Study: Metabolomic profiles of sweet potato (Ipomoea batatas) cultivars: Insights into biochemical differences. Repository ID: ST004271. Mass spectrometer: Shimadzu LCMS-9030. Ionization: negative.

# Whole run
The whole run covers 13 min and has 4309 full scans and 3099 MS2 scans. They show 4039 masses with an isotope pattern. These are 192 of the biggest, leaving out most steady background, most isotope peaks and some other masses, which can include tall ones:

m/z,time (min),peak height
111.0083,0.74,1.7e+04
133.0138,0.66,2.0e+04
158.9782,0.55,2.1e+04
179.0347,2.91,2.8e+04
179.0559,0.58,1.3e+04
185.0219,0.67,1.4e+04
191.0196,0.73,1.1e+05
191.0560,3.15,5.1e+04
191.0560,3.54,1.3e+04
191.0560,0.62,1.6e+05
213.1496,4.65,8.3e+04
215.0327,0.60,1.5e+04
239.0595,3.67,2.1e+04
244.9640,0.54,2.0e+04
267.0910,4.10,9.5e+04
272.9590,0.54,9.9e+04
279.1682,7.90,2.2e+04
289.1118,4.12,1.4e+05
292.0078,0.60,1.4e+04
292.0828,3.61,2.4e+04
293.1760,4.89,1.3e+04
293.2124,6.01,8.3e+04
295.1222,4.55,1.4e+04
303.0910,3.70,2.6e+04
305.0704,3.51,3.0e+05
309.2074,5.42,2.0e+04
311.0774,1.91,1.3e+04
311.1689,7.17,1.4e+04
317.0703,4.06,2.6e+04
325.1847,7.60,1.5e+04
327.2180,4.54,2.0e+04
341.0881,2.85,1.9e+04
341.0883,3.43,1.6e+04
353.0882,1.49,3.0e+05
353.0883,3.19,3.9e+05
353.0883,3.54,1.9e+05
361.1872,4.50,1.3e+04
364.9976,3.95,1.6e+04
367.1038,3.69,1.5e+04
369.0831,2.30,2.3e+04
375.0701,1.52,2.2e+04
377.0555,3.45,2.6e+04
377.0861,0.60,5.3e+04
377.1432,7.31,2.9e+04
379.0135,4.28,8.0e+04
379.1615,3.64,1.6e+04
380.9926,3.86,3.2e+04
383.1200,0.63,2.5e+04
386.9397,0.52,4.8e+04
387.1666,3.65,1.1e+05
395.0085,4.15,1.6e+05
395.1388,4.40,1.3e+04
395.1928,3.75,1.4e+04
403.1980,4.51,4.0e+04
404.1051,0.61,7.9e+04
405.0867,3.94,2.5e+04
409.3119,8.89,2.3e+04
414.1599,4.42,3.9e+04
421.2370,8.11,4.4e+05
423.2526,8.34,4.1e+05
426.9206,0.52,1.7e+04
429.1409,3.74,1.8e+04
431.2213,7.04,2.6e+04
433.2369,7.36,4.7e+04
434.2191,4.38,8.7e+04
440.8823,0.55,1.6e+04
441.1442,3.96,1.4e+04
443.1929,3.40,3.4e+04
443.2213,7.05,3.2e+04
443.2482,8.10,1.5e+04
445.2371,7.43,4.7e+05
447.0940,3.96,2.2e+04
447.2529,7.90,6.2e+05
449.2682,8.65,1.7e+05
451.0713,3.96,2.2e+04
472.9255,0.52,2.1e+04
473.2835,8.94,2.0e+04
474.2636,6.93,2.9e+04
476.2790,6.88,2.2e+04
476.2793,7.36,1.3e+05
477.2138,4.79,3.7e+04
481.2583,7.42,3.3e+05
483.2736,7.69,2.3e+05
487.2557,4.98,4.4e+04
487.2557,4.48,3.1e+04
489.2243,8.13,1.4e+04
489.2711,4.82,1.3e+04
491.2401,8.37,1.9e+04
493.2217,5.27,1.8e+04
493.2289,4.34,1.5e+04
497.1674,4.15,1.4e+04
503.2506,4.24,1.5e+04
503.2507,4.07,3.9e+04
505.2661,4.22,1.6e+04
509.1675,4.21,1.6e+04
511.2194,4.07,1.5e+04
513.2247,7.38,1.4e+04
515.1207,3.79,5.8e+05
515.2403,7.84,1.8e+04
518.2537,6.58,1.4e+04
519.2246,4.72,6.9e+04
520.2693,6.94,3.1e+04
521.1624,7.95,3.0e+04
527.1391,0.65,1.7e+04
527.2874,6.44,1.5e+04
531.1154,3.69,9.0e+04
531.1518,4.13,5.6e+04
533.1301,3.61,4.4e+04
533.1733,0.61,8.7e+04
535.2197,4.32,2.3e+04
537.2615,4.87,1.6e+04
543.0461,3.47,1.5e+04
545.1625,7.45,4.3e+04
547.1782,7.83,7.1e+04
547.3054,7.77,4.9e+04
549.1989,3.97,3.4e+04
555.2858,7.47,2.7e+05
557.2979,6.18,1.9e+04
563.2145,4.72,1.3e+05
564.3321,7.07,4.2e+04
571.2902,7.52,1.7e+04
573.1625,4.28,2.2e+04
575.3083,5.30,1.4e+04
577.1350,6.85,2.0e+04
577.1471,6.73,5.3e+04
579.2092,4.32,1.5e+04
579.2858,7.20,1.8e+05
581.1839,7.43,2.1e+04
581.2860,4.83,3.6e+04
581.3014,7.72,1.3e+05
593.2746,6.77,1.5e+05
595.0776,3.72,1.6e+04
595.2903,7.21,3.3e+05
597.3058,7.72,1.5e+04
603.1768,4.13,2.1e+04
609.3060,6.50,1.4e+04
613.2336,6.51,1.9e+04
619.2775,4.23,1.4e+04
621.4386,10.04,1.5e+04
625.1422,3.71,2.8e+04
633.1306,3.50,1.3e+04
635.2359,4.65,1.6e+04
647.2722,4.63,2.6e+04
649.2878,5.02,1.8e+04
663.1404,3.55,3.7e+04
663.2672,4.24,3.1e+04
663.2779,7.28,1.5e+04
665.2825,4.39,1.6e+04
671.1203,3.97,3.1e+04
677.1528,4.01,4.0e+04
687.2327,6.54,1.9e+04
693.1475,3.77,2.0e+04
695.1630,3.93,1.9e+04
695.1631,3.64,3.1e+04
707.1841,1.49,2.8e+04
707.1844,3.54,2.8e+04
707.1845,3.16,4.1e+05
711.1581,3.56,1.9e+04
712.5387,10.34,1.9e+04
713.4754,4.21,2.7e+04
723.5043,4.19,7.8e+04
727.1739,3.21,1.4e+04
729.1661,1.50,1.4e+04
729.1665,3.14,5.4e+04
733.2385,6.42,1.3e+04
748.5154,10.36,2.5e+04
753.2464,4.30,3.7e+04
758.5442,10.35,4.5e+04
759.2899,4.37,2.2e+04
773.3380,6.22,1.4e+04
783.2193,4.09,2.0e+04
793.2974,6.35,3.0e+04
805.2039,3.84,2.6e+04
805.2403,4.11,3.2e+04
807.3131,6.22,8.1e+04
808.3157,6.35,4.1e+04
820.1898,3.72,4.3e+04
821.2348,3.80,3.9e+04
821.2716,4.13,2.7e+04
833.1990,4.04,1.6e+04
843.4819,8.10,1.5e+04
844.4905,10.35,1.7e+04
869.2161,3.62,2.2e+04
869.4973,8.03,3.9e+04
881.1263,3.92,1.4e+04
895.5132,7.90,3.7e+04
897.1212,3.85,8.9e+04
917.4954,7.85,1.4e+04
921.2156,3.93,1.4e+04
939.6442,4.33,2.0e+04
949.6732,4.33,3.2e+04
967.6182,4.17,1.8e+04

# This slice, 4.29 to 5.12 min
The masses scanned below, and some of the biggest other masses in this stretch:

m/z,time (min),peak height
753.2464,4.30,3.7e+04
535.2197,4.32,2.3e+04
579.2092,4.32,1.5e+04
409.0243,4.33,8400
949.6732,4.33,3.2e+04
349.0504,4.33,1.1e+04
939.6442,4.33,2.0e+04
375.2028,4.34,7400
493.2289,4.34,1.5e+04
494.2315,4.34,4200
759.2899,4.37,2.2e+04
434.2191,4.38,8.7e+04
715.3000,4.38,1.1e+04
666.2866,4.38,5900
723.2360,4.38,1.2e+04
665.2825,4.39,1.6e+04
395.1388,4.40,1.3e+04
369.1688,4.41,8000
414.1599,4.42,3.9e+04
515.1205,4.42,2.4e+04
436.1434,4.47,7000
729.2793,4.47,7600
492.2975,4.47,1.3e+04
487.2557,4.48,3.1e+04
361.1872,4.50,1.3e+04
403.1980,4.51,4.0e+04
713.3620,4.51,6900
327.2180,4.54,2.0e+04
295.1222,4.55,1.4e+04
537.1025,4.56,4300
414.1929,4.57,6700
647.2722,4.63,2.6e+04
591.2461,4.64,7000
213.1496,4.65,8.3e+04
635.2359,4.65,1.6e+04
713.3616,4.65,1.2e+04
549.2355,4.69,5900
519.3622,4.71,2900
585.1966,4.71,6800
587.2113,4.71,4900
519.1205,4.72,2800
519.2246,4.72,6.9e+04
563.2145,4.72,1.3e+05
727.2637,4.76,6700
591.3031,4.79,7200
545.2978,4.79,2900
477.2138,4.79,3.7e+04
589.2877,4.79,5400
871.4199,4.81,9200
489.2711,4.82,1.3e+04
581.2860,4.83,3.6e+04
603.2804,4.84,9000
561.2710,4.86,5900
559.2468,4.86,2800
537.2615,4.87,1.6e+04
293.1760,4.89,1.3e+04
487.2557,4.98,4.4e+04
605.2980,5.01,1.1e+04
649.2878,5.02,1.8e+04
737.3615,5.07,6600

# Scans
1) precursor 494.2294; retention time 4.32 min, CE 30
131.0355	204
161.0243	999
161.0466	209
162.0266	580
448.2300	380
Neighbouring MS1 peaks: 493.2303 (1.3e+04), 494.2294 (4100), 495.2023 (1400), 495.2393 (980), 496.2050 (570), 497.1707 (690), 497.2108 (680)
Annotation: Unknown.

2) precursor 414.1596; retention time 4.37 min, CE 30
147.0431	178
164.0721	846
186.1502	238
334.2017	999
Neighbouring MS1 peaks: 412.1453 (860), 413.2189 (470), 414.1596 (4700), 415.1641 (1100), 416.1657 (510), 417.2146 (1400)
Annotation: Neutral losses: SO3 to 334.2017. Assigned ions: 334.2017 C19H28NO4-, 186.1502 C10H20NO2-, 164.0721 C9H10NO2-. Likely formula C19H29NO7S ([M-H]-, ion C19H28NO7S-). Class: Carboxylic acids and derivatives.
Chance of each structure for C19H29NO7S [M-H]-:
- 0.14 O=C(CCCCCCCCCOS(=O)(=O)O)NC(Cc1ccccc1)C(=O)O (in silico)
- 0.86 none of these

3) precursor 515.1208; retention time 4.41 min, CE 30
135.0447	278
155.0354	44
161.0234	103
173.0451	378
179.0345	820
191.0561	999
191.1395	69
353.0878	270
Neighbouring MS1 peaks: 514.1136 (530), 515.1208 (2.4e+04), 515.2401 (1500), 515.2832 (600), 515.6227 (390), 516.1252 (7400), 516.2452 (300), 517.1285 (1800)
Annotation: Assigned product ions: 191.0561 C7H11O6-, 179.0345 C9H7O4-, 173.0451 C7H9O5-. Likely 3,4-di-O-caffeoylquinic acid, O=C(C=Cc1ccc(O)c(O)c1)OC1CC(O)(C(=O)O)CC(O)C1OC(=O)C=Cc1ccc(O)c(O)c1 (C25H24O12, [M-H]-). Class: Organooxygen compounds.
Chance of each structure for C25H24O12 [M-H]-:
- 0.70 3,4-di-O-caffeoylquinic acid, O=C(C=Cc1ccc(O)c(O)c1)OC1CC(O)(C(=O)O)CC(O)C1OC(=O)C=Cc1ccc(O)c(O)c1
- 0.05 Isochlorogenic acid A, O=C(C=Cc1ccc(O)c(O)c1)OC1CC(O)(C(=O)O)CC(OC(=O)C=Cc2ccc(O)c(O)c2)C1O
- 0.25 none of these

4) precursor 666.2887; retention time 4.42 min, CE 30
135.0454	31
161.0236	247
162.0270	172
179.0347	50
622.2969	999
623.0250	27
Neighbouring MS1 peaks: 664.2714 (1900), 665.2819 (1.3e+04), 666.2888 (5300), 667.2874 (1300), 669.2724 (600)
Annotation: Neutral losses: CO2 to 622.2969. The ion is C33H45O14-. The selected precursor is its M+1 isotope peak.

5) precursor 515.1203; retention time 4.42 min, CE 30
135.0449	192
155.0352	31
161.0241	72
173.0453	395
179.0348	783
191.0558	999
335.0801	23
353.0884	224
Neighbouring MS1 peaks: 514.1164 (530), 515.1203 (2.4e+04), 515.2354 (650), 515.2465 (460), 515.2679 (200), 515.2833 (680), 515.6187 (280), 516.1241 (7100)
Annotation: Fragments: 191.0558 C7H11O6-, 179.0348 C9H7O4-, 173.0453 C7H9O5-. Likely 3,4-di-O-caffeoylquinic acid, O=C(C=Cc1ccc(O)c(O)c1)OC1CC(O)(C(=O)O)CC(O)C1OC(=O)C=Cc1ccc(O)c(O)c1 (C25H24O12, [M-H]-). Class: Organooxygen compounds.
Chance of each structure for C25H24O12 [M-H]-:
- 0.70 3,4-di-O-caffeoylquinic acid, O=C(C=Cc1ccc(O)c(O)c1)OC1CC(O)(C(=O)O)CC(O)C1OC(=O)C=Cc1ccc(O)c(O)c1
- 0.05 Isochlorogenic acid A, O=C(C=Cc1ccc(O)c(O)c1)OC1CC(O)(C(=O)O)CC(OC(=O)C=Cc2ccc(O)c(O)c2)C1O
- 0.25 none of these

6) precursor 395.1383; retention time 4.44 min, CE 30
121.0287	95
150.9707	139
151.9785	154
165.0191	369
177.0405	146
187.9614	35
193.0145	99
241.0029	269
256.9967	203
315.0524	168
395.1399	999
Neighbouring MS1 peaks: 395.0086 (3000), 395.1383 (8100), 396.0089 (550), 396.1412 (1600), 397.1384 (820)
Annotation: Formula candidates: C16H27O9S- 0.51. Assuming C16H27O9S-: fragments: 256.9967 C6H9O9S-, 241.0029 C6H9O8S-, 177.0405 C6H9O6-, 165.0191 C8H5O4-.

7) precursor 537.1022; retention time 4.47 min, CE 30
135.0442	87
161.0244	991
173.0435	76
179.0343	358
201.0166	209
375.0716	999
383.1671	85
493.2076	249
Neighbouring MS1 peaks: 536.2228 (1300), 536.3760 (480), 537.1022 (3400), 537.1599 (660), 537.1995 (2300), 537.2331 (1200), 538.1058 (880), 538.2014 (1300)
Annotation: Likely 3,4-di-O-caffeoylquinic acid, O=C(C=Cc1ccc(O)c(O)c1)OC1CC(O)(C(=O)O)CC(O)C1OC(=O)C=Cc1ccc(O)c(O)c1 (C25H24O12, [M+Na-2H]-). Class: Organooxygen compounds. This ion alone may not settle the call. The spectrum may be mixed.

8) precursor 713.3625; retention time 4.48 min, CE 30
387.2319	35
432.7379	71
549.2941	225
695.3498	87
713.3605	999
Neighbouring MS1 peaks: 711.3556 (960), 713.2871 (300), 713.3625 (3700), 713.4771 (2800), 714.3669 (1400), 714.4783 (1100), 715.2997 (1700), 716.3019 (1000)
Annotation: Neutral losses: H2O to 695.3498. Ion formula probably C32H57O17-. A better scan would help confirm this.

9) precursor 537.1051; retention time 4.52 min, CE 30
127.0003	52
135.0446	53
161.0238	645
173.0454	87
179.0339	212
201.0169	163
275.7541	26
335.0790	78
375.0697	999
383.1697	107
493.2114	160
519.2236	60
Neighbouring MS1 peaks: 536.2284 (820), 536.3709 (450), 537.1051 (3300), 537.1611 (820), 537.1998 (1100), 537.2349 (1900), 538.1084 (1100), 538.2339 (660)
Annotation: Peaks explained: 179.0339 C9H7O4-, 173.0454 C7H9O5-, 161.0238 C9H5O3-. Ion formula probably C27H21O12-. The spectrum may be mixed.

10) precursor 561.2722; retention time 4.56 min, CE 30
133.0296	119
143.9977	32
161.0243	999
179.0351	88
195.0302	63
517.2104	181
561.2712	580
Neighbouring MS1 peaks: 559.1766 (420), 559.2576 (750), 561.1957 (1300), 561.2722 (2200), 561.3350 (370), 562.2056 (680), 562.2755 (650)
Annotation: Peaks explained: 195.0302 C9H7O5-, 179.0351 C9H7O4-, 161.0243 C9H5O3-, 133.0296 C8H5O2-. Likely formula C30H42O10 ([M-H]-, ion C30H41O10-). Class: Prenol lipids.

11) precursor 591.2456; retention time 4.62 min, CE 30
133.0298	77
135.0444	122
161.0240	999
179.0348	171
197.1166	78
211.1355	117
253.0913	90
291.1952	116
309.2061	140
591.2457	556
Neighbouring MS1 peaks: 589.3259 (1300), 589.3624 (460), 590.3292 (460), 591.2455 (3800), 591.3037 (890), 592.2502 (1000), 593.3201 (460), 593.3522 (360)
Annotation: Assigned product ions: 179.0348 C9H7O4-, 161.0240 C9H5O3-. Likely formula C30H40O12 ([M-H]-, ion C30H39O12-).

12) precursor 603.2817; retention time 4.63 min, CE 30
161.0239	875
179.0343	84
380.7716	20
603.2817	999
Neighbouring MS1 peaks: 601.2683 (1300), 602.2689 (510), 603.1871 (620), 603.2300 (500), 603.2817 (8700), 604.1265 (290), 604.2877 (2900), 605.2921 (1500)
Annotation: Assigned ions: 179.0343 C9H7O4-, 161.0239 C9H5O3-. Ion formula probably C32H43O11-.

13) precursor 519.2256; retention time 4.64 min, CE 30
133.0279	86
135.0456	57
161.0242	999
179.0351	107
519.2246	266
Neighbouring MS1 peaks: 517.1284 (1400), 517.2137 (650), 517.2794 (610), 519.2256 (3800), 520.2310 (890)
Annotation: Fragments: 179.0351 C9H7O4-, 161.0242 C9H5O3-, 135.0456 C8H7O2-. Ion formula probably C27H35O10-.

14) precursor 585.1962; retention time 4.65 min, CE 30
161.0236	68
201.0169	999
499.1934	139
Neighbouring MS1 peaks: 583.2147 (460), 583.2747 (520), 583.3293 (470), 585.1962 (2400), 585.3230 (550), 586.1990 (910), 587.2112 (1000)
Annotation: Likely formula C28H36O12 ([M+Na-2H]-, ion C28H34NaO12-). This ion alone may not settle the call.

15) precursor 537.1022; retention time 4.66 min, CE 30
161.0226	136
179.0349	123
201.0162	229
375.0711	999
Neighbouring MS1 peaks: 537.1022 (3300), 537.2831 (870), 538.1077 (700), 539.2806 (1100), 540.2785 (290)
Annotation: Likely 3,4-di-O-caffeoylquinic acid, O=C(C=Cc1ccc(O)c(O)c1)OC1CC(O)(C(=O)O)CC(O)C1OC(=O)C=Cc1ccc(O)c(O)c1 (C25H24O12, [M+Na-2H]-). Class: Organooxygen compounds. This ion alone may not settle the call.

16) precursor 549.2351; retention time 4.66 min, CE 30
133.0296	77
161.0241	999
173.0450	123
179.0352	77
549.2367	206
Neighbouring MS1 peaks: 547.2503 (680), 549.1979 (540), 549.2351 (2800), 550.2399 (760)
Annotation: Ion formula probably C28H37O11-. A better scan would help confirm this.

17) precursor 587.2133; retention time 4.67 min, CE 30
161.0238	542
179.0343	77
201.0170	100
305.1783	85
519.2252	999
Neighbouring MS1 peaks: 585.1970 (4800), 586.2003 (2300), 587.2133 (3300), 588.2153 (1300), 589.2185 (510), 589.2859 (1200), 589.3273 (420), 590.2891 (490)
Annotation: Ion formula probably C28H36NaO12-. This ion alone may not settle the call.

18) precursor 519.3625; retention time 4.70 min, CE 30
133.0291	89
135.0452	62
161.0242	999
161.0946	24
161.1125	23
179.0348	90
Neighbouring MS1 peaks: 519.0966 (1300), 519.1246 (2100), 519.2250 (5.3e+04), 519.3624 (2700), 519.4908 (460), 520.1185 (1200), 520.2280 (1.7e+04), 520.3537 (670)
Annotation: Formula candidates: C31H52O4P- 0.30. The spectrum may be mixed.

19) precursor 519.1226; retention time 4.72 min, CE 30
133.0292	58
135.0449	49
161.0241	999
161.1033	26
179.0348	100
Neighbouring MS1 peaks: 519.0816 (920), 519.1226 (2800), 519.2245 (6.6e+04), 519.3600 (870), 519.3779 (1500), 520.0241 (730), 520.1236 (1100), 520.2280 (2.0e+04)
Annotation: Formula candidates: C18H23N4O14- 0.23. The spectrum may be mixed.

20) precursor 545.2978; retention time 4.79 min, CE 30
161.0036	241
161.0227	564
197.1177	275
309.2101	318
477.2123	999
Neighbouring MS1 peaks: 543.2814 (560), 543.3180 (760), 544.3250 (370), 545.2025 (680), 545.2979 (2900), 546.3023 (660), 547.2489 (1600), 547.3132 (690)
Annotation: Ion formula probably C27H45O11-. This ion alone may not settle the call. Much of the strong signal is not assigned to this ion.

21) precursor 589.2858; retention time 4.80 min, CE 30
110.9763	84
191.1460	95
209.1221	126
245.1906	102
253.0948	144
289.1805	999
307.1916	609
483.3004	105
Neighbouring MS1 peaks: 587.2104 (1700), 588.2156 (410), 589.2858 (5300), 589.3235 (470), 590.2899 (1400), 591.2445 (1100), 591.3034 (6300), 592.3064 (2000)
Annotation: Assigned ions: 307.1916 C18H27O4-, 289.1805 C18H25O3-, 245.1906 C17H25O-. Ion formula probably C28H45O13-.

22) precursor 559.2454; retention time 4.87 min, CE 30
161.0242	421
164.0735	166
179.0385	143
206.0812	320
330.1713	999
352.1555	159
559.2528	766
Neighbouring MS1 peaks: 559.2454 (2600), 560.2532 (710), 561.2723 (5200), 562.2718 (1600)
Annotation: Formula candidates: C24H39N4O9S- 0.59. Top candidate: [M-H]- of C24H40N4O9S. Assuming C24H39N4O9S-: fragments: 206.0812 C11H12NO3-, 161.0242 C9H5O3-.

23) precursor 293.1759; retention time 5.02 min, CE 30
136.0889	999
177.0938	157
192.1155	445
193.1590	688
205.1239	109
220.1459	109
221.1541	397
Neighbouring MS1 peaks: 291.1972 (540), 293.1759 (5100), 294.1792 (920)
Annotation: Fragment formulas: 221.1541 C14H21O2-, 205.1239 C13H17O2-, 193.1590 C13H21O-. The ion is C17H25O4-.

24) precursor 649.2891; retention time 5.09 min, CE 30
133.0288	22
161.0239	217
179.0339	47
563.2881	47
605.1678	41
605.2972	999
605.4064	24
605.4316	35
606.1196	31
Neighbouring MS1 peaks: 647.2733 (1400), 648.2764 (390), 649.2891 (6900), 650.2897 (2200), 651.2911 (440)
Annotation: Assigned ions: 605.2972 C32H45O11-, 179.0339 C9H7O4-, 161.0239 C9H5O3-. The ion is C33H45O13-.

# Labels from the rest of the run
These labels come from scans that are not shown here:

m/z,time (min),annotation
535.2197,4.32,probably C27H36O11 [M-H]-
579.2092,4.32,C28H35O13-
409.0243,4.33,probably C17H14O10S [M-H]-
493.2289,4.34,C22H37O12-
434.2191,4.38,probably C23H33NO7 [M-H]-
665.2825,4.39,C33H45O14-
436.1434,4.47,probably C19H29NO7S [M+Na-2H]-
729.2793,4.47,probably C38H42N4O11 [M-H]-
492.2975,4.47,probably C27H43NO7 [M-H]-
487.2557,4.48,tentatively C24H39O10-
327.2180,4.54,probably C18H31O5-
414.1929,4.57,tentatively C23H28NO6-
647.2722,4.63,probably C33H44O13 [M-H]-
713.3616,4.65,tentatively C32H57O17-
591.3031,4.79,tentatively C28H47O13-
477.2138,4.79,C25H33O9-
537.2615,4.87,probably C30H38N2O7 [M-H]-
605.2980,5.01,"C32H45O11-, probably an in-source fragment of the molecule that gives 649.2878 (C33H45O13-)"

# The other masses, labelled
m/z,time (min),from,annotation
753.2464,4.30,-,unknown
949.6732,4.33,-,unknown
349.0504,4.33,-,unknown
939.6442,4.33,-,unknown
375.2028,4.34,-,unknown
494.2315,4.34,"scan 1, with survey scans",probably an isotope peak of 493.2289
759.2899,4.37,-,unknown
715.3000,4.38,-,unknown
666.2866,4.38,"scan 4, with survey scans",probably an isotope peak of 665.2825
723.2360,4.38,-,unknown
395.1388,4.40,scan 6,unknown
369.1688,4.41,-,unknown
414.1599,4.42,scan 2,probably C19H29NO7S [M-H]-
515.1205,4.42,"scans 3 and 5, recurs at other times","likely 3,4-di-O-caffeoylquinic acid, C25H24O12 [M-H]- (perhaps background, or a peak's tail)"
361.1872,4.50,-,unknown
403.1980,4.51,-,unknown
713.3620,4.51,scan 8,tentatively C32H57O17-
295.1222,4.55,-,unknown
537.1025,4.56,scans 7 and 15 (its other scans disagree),"likely 3,4-di-O-caffeoylquinic acid, C25H24O12 [M+Na-2H]- (the spectrum may be mixed)"
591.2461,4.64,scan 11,probably C30H40O12 [M-H]-
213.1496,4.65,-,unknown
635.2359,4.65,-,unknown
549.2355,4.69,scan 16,tentatively C28H37O11-
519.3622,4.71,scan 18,unknown
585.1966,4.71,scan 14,probably C28H36O12 [M+Na-2H]-
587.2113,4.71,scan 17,tentatively C28H36NaO12-
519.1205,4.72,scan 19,unknown
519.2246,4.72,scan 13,tentatively C27H35O10-
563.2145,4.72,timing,probably [M-H]- of the molecule that gives 585.1966 (C28H36O12)
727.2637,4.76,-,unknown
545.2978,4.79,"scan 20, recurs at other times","tentatively C27H45O11- (the spectrum may be mixed) (perhaps background, or a peak's tail)"
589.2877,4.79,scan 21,tentatively C28H45O13-
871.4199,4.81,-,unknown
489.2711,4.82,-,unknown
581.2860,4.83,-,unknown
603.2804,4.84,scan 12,tentatively C32H43O11-
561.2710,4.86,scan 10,probably C30H42O10 [M-H]-
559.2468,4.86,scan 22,unknown
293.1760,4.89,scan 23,C17H25O4-
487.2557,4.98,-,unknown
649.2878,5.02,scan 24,C33H45O13-
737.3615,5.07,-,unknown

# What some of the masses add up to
- At 4.71 min, 2 masses probably come from one molecule, C28H36O12: 585.1966 [M+Na-2H]- and 563.2145 [M-H]-.